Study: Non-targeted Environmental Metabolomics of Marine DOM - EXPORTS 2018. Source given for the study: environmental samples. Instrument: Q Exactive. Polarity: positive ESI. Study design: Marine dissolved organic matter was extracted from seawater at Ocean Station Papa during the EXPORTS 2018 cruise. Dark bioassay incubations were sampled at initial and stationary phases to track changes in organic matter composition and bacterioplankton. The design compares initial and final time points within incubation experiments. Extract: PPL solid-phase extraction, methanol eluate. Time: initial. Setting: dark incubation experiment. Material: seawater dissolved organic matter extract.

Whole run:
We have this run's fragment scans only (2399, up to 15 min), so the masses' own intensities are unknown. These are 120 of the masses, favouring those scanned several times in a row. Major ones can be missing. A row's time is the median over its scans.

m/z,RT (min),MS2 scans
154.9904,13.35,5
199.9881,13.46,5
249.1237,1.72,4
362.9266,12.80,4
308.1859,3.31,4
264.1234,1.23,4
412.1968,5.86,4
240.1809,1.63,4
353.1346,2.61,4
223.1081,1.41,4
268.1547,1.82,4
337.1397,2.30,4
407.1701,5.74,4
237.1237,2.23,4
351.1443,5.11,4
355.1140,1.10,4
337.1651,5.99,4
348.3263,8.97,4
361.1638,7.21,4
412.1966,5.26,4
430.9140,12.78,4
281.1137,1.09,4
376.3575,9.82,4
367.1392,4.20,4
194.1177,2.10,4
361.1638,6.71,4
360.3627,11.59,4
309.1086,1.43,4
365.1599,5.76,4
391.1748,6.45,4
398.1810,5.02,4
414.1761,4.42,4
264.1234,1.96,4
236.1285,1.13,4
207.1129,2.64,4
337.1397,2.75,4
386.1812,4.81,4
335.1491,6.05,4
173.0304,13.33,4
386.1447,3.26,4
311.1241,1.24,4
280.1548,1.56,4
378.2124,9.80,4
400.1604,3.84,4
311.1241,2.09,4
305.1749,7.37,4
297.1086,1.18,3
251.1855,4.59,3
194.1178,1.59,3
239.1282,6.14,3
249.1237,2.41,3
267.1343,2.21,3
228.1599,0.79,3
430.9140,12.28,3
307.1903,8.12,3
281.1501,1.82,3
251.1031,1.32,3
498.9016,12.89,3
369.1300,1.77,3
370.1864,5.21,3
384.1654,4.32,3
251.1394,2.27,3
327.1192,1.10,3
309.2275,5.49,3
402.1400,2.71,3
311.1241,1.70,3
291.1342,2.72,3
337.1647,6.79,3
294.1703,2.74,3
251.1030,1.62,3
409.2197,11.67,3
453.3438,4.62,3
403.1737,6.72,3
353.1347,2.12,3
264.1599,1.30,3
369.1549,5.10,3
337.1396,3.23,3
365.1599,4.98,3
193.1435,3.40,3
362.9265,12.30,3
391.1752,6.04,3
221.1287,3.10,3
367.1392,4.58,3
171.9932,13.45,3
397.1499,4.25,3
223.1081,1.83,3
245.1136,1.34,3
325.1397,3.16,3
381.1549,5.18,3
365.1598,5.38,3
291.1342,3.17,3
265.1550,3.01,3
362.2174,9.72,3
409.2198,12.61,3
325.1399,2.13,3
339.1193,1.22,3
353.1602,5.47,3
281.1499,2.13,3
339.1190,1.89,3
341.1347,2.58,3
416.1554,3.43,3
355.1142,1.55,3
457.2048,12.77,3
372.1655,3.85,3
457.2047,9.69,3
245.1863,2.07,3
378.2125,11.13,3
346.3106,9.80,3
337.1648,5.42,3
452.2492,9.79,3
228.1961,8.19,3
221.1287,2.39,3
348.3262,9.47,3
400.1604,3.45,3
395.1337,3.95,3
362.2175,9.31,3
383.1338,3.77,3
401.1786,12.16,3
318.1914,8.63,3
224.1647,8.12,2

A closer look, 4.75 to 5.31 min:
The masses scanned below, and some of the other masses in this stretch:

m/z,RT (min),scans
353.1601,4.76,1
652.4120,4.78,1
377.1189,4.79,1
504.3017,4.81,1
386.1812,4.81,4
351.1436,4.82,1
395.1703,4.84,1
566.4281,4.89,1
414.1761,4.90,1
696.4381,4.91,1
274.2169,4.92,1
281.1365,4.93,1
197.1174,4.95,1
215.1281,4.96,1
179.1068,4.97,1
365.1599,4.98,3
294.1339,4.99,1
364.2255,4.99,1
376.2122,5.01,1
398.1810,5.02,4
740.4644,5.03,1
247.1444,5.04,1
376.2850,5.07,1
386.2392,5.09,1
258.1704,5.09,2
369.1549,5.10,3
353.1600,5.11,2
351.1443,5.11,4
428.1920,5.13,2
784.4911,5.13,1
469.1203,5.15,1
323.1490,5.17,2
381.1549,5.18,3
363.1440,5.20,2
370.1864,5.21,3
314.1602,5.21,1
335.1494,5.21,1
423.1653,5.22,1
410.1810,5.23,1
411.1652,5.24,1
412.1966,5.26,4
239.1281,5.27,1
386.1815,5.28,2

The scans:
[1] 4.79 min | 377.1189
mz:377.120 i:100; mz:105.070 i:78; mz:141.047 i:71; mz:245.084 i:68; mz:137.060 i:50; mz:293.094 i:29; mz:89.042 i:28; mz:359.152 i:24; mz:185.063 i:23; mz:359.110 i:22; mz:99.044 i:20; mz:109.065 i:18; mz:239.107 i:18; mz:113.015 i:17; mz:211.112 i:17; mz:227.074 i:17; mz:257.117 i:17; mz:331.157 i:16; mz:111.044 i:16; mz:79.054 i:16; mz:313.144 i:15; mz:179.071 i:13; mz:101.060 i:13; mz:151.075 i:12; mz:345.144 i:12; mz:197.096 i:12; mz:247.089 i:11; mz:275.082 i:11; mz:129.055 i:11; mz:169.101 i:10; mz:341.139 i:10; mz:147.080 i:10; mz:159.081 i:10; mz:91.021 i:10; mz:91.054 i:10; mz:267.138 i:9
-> Fragments with one fitting formula: 137.060 C8H9O2+, 111.044 C6H7O2+, 109.065 C7H9O+, 105.070 C8H9+, 99.044 C5H7O2+.

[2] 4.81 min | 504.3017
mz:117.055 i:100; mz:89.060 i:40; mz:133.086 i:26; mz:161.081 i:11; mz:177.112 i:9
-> Assigned ions: 161.081 C7H13O4+, 133.086 C6H13O3+, 117.055 C5H9O3+, 89.060 C4H9O2+. Likely COC(=O)COCCOCCOCCOCCOCCOCCOCCOCCOCCO (C21H42O12, [M+NH4]+). Class: Carboxylic acids and derivatives.
Possible structures for C21H42O12 [M+NH4]+ (probability):
COC(=O)COCCOCCOCCOCCOCCOCCOCCOCCOCCO, p=0.76
not listed, p=0.24

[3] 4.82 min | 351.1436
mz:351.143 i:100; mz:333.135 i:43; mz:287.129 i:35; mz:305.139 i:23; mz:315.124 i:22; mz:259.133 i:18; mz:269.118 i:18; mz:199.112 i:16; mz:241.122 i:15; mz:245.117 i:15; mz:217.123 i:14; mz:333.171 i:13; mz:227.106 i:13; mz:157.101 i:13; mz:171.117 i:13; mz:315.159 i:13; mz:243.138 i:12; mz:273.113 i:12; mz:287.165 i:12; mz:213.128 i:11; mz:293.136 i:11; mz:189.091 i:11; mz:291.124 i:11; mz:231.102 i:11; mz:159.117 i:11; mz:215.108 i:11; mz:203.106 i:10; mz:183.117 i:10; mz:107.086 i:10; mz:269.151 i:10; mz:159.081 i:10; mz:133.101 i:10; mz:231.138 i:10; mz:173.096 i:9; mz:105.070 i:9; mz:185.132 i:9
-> Assigned ions: 315.124 C18H19O5+, 305.139 C17H21O5+, 287.129 C17H19O4+, 259.133 C16H19O3+. C18H23O7+; most likely C18H22O7 as [M+H]+. No structure assigned.
Possible structures for C18H22O7 [M+H]+ (probability):
CCc1oc(=O)cc2c1CC1OC(=O)C3(C)C(O)C(O)C(O)C2(C)C13, p=0.07
CC1C(=O)OC2CC34C5CC(C(C)(C)C)C3C(=O)OC4(C(=O)O5)C21O, p=0.07
CC(C)c1oc(=O)cc2c1C(O)C1OC(=O)C3CC(O)C(O)C2(C)C31, p=0.03
not listed, p=0.83

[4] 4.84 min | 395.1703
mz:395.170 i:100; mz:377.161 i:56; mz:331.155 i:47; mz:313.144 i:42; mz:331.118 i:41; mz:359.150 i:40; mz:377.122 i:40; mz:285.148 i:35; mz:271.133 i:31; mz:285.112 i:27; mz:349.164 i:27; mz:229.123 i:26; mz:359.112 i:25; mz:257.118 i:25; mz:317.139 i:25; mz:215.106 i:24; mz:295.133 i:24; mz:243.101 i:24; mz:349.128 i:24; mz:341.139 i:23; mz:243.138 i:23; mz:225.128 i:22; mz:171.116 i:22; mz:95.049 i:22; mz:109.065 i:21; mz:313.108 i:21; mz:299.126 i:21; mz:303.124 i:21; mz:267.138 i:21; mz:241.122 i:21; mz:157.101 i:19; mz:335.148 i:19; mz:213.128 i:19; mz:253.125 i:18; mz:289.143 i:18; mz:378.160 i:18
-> Peaks explained: 331.155 C19H23O5+, 313.144 C19H21O4+. C20H27O8+; most likely C20H26O8 as [M+H]+. No structure assigned. Class: Prenol lipids.

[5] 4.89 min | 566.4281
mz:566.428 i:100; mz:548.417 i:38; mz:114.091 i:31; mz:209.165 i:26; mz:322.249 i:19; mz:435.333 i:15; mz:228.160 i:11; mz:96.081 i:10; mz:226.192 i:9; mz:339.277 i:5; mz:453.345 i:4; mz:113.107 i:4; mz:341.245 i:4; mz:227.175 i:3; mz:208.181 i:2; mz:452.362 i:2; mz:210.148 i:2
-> Fragment formulas: 548.417 C30H54N5O4+, 435.333 C24H43N4O3+, 322.249 C18H32N3O2+, 228.160 C12H22NO3+, 209.165 C12H21N2O+, 114.091 C6H12NO+. Tentatively O=C1CCCCCNC(=O)CCCCCNC(=O)CCCCCNC(=O)CCCCCNC(=O)CCCCCN1 (C30H55N5O5, [M+H]+).
Possible structures for C30H55N5O5 [M+H]+ (probability):
O=C1CCCCCNC(=O)CCCCCNC(=O)CCCCCNC(=O)CCCCCNC(=O)CCCCCN1, p=0.58
not listed, p=0.42

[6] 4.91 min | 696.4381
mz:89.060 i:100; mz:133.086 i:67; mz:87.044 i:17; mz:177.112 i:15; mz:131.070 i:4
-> Assigned ions: 133.086 C6H13O3+, 89.060 C4H9O2+, 87.044 C4H7O2+. Likely HO-PEG15-OH, OCCOCCOCCOCCOCCOCCOCCOCCOCCOCCOCCOCCOCCOCCOCCO (C30H62O16, [M+NH4]+). Class: Organooxygen compounds.
Possible structures for C30H62O16 [M+NH4]+ (probability):
HO-PEG15-OH, OCCOCCOCCOCCOCCOCCOCCOCCOCCOCCOCCOCCOCCOCCOCCO, p=0.89
not listed, p=0.11

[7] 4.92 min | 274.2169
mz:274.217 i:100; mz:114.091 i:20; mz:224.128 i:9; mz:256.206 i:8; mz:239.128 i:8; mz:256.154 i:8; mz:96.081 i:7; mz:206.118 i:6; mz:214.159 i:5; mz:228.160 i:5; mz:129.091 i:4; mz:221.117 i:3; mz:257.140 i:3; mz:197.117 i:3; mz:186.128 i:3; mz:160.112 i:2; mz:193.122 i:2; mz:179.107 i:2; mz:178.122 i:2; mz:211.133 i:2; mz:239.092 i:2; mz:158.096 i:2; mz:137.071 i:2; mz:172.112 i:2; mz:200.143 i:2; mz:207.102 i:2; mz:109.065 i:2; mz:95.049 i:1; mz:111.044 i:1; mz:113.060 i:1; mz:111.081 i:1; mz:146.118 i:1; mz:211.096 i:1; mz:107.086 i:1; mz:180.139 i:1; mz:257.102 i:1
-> Assigned ions: 256.206 C18H26N+, 214.159 C15H20N+, 114.091 C6H12NO+, 96.081 C6H10N+. Ion formula probably C18H28NO+.

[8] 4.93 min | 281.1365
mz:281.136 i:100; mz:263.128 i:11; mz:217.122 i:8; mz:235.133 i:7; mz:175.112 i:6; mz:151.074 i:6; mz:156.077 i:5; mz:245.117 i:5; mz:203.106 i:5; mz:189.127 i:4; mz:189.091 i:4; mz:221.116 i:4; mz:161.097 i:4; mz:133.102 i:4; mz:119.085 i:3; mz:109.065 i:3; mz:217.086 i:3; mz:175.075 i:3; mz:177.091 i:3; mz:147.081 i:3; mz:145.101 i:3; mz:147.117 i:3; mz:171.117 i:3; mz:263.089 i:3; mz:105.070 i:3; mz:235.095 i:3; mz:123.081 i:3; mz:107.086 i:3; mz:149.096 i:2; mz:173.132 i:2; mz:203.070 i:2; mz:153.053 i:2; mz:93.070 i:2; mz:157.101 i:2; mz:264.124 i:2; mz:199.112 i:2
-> Precursor loses C2H6O to 235.095, C2H4O2 to 221.116. Fragments with one fitting formula: 171.117 C13H15+, 156.077 C6H10N3O2+, 145.101 C11H13+, 119.085 C9H11+, 109.065 C7H9O+.

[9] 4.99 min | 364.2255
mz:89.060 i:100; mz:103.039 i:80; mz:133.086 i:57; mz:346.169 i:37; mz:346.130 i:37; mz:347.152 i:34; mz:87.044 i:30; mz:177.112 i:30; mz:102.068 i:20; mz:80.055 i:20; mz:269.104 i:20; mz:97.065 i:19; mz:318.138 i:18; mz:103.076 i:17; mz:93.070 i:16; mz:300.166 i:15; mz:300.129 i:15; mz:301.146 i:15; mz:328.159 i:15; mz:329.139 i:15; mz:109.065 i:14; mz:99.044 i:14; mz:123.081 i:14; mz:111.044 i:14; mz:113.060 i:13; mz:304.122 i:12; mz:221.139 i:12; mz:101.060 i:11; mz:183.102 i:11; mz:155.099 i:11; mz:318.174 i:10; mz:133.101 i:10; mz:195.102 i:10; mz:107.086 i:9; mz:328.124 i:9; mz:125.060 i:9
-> Fragments with one fitting formula: 133.086 C6H13O3+, 103.039 C4H7O3+, 97.065 C6H9O+, 89.060 C4H9O2+, 87.044 C4H7O2+. Possible markers: 133.086 (polyethylene glycol unit), 89.060 (polyethylene glycol unit).

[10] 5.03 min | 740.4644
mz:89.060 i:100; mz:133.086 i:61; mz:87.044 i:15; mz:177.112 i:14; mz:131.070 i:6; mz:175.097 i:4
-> Assigned product ions: 133.086 C6H13O3+, 89.060 C4H9O2+. Likely HO-PEG16-OH, OCCOCCOCCOCCOCCOCCOCCOCCOCCOCCOCCOCCOCCOCCOCCOCCO (C32H66O17, [M+NH4]+). Class: Organooxygen compounds.
Possible structures for C32H66O17 [M+NH4]+ (probability):
HO-PEG16-OH, OCCOCCOCCOCCOCCOCCOCCOCCOCCOCCOCCOCCOCCOCCOCCOCCO, p=0.84
not listed, p=0.16

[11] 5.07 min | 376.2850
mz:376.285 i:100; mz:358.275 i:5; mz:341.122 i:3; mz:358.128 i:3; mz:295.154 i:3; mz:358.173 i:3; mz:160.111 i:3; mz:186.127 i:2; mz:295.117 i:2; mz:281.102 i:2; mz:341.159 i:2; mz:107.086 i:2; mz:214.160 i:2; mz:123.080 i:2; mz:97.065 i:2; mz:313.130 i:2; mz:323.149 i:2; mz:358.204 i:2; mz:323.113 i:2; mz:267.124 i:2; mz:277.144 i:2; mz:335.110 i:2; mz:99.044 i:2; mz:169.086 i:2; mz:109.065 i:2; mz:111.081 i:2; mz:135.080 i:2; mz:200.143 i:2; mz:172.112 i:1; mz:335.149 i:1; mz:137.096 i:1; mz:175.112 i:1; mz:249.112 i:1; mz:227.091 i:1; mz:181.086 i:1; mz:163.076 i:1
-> Fragments: 358.275 C23H36NO2+, 160.111 C11H14N+. Ion formula probably C23H38NO3+.

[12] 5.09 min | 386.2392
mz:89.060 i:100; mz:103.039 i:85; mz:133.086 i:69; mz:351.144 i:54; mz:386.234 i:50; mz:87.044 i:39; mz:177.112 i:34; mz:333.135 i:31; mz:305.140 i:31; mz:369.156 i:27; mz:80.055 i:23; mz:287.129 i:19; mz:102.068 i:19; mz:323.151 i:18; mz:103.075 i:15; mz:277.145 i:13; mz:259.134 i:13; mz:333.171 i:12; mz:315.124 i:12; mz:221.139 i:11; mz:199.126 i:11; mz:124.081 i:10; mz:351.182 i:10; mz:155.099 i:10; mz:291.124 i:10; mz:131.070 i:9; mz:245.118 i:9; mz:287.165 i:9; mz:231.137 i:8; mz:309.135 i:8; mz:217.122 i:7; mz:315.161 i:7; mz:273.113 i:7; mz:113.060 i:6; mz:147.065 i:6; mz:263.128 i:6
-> Fragments: 133.086 C6H13O3+, 103.039 C4H7O3+, 89.060 C4H9O2+, 87.044 C4H7O2+. C16H36NO9+; most likely C16H32O9 as [M+NH4]+. No structure assigned.

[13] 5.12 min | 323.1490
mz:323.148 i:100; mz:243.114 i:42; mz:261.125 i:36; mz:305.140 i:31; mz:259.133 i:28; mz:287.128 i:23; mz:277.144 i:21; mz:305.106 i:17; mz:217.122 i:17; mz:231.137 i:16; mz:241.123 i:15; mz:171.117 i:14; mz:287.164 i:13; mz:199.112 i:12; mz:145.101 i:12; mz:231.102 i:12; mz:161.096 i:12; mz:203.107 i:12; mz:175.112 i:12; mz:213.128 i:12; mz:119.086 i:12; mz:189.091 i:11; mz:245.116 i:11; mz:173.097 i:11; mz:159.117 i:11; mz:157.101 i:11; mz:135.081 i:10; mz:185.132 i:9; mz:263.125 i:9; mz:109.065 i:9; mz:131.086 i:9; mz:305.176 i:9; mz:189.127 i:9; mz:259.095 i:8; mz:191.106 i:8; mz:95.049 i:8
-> Fragments: 287.128 C17H19O4+, 277.144 C16H21O4+, 259.133 C16H19O3+, 241.123 C16H17O2+, 231.137 C15H19O2+, 217.122 C14H17O2+. C17H23O6+; most likely C17H22O6 as [M+H]+. No structure assigned.

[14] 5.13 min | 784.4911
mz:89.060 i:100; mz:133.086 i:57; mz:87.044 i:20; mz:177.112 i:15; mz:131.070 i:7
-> Likely HO-PEG17-OH, OCCOCCOCCOCCOCCOCCOCCOCCOCCOCCOCCOCCOCCOCCOCCOCCOCCO (C34H70O18, [M+NH4]+). Class: Organooxygen compounds.
Possible structures for C34H70O18 [M+NH4]+ (probability):
HO-PEG17-OH, OCCOCCOCCOCCOCCOCCOCCOCCOCCOCCOCCOCCOCCOCCOCCOCCOCCO, p=0.86
not listed, p=0.14

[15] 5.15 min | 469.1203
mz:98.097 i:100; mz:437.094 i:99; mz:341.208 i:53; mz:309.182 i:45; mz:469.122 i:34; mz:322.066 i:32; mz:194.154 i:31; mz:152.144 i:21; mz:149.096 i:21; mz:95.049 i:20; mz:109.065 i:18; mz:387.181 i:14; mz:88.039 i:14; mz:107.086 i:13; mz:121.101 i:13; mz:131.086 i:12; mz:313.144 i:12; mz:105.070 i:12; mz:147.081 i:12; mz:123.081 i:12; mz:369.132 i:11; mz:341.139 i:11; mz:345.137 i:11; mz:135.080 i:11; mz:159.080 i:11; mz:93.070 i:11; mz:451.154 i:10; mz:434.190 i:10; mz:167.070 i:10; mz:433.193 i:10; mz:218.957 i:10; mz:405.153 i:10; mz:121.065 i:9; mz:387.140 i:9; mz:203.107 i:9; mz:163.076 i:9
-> Precursor loses CH4O to 437.094. Fragments with one fitting formula: 152.144 C10H18N+, 109.065 C7H9O+, 98.097 C6H12N+, 95.049 C6H7O+, 88.039 C3H6NO2+.

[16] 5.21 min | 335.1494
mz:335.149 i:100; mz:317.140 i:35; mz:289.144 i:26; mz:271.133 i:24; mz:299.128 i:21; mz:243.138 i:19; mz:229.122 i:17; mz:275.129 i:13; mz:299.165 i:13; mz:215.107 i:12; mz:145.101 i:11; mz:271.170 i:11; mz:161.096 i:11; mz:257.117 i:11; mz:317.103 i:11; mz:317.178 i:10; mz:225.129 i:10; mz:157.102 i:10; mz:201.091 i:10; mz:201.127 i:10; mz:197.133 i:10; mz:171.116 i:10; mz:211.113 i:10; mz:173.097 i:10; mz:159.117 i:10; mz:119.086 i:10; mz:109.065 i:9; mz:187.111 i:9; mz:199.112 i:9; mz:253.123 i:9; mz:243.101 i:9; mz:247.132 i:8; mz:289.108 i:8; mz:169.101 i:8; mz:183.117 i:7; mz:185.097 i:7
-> Assigned ions: 317.140 C18H21O5+, 299.128 C18H19O4+, 289.144 C17H21O4+, 271.133 C17H19O3+. C18H23O6+; most likely C18H22O6 as [M+H]+. No structure assigned.

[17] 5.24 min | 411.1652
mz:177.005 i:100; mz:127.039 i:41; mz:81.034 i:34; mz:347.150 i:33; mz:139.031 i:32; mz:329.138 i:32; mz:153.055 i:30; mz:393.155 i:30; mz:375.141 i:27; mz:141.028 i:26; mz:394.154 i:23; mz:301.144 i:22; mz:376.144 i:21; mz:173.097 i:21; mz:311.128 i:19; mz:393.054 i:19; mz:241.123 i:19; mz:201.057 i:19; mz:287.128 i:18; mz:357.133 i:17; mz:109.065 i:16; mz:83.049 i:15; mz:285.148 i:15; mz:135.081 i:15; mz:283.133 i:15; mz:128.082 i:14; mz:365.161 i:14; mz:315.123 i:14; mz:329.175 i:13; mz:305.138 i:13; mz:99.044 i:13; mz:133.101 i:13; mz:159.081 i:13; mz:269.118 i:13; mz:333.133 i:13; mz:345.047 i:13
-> Fragment formulas: 347.150 C19H23O6+, 329.138 C19H21O5+, 127.039 C6H7O3+, 81.034 C5H5O+. C20H27O9+; most likely C20H26O9 as [M+H]+. No structure assigned.
Possible structures for C20H26O9 [M+H]+ (probability):
Bruceine D, CC1=CC(=O)C(O)C2(C)C1CC1OC(=O)C(O)C3(O)C4(C)OCC13C2C(O)C4O, p=0.10
not listed, p=0.90

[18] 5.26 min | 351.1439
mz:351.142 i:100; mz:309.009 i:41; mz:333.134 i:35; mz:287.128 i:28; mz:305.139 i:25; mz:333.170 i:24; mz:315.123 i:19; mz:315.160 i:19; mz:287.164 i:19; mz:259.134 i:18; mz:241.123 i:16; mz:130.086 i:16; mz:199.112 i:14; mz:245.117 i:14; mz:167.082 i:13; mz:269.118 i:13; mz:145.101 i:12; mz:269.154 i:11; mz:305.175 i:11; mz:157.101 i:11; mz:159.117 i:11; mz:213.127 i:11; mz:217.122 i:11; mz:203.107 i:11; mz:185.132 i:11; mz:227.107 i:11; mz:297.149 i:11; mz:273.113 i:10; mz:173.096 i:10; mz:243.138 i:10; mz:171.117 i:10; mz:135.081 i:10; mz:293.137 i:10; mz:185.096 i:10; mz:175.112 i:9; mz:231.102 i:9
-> Assigned ions: 333.134 C18H21O6+, 305.139 C17H21O5+, 287.128 C17H19O4+. Ion formula probably C18H23O7+.
Possible structures for C18H22O7 [M+H]+ (probability):
CCc1oc(=O)cc2c1CC1OC(=O)C3(C)C(O)C(O)C(O)C2(C)C13, p=0.11
not listed, p=0.89

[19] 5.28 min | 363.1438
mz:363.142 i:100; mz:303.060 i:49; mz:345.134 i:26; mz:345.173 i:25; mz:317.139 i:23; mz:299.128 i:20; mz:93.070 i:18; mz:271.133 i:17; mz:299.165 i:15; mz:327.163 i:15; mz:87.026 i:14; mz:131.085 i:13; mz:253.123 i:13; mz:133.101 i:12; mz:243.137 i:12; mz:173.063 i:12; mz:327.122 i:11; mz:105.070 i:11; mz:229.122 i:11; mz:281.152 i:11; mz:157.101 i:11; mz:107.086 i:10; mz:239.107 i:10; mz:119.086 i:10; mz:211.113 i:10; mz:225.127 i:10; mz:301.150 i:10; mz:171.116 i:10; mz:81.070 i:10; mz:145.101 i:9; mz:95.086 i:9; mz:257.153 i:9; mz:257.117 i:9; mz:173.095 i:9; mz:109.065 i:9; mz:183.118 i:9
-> C19H23O7+; most likely C19H22O7 as [M+H]+. No structure assigned.

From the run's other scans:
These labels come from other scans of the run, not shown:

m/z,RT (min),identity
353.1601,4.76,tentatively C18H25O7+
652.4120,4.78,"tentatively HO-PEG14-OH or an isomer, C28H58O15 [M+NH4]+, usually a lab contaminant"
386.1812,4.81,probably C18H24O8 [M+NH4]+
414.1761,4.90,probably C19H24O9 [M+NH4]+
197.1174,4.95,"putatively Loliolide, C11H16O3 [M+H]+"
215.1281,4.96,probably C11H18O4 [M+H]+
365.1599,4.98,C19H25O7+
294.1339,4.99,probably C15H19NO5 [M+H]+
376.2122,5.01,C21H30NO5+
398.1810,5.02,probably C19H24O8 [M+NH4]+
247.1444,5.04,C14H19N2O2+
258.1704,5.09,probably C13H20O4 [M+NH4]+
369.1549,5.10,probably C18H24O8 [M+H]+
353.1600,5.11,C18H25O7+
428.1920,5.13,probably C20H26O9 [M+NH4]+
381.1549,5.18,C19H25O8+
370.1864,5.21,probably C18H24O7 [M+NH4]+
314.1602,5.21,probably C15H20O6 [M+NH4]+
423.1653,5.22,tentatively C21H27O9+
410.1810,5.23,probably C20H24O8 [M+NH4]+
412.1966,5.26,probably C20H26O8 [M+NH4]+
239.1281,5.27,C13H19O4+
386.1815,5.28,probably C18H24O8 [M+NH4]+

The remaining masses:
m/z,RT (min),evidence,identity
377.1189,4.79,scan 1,no label
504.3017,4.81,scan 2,"likely COC(=O)COCCOCCOCCOCCOCCOCCOCCOCCOCCO, C21H42O12 [M+NH4]+, usually a lab contaminant"
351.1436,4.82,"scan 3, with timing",probably [M+H-H2O]+ of the molecule that gives 386.1812 (C18H24O8)
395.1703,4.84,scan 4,probably C20H26O8 [M+H]+
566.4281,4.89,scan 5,"tentatively O=C1CCCCCNC(=O)CCCCCNC(=O)CCCCCNC(=O)CCCCCNC(=O)CCCCCN1, C30H55N5O5 [M+H]+, usually a lab contaminant"
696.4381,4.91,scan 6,"likely HO-PEG15-OH, C30H62O16 [M+NH4]+, usually a lab contaminant"
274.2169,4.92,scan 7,tentatively C18H28NO+
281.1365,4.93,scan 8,no label
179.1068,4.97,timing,probably [M+H-H2O]+ of the molecule that gives 197.1174 (putatively Loliolide)
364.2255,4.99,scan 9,no label
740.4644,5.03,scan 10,"likely HO-PEG16-OH, C32H66O17 [M+NH4]+, usually a lab contaminant"
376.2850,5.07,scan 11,tentatively C23H38NO3+
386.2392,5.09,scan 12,probably C16H32O9 [M+NH4]+
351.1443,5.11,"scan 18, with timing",probably [M+H-H2O]+ of the molecule that gives 369.1549 (C18H24O8)
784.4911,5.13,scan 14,"likely HO-PEG17-OH, C34H70O18 [M+NH4]+, usually a lab contaminant"
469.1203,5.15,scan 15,no label
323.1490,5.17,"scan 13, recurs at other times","probably C17H22O6 [M+H]+ (perhaps background, or a peak's tail)"
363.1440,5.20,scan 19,probably C19H22O7 [M+H]+
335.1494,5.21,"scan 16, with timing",probably [M+H-H2O]+ of the molecule that gives 370.1864 (C18H24O7)
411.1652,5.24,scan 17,probably C20H26O9 [M+H]+

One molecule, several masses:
- At 4.81 min, 2 masses probably come from one molecule, C18H24O8: 386.1812 [M+NH4]+ and 351.1436 [M+H-H2O]+.
- At 4.95 min, 2 masses probably come from one molecule, putatively Loliolide (C11H16O3): 197.1174 [M+H]+ and 179.1068 [M+H-H2O]+.
- At 5.10 min, 2 masses probably come from one molecule, C18H24O8: 369.1549 [M+H]+ and 351.1443 [M+H-H2O]+.
- At 5.21 min, 2 masses probably come from one molecule, C18H24O7: 370.1864 [M+NH4]+ and 335.1494 [M+H-H2O]+.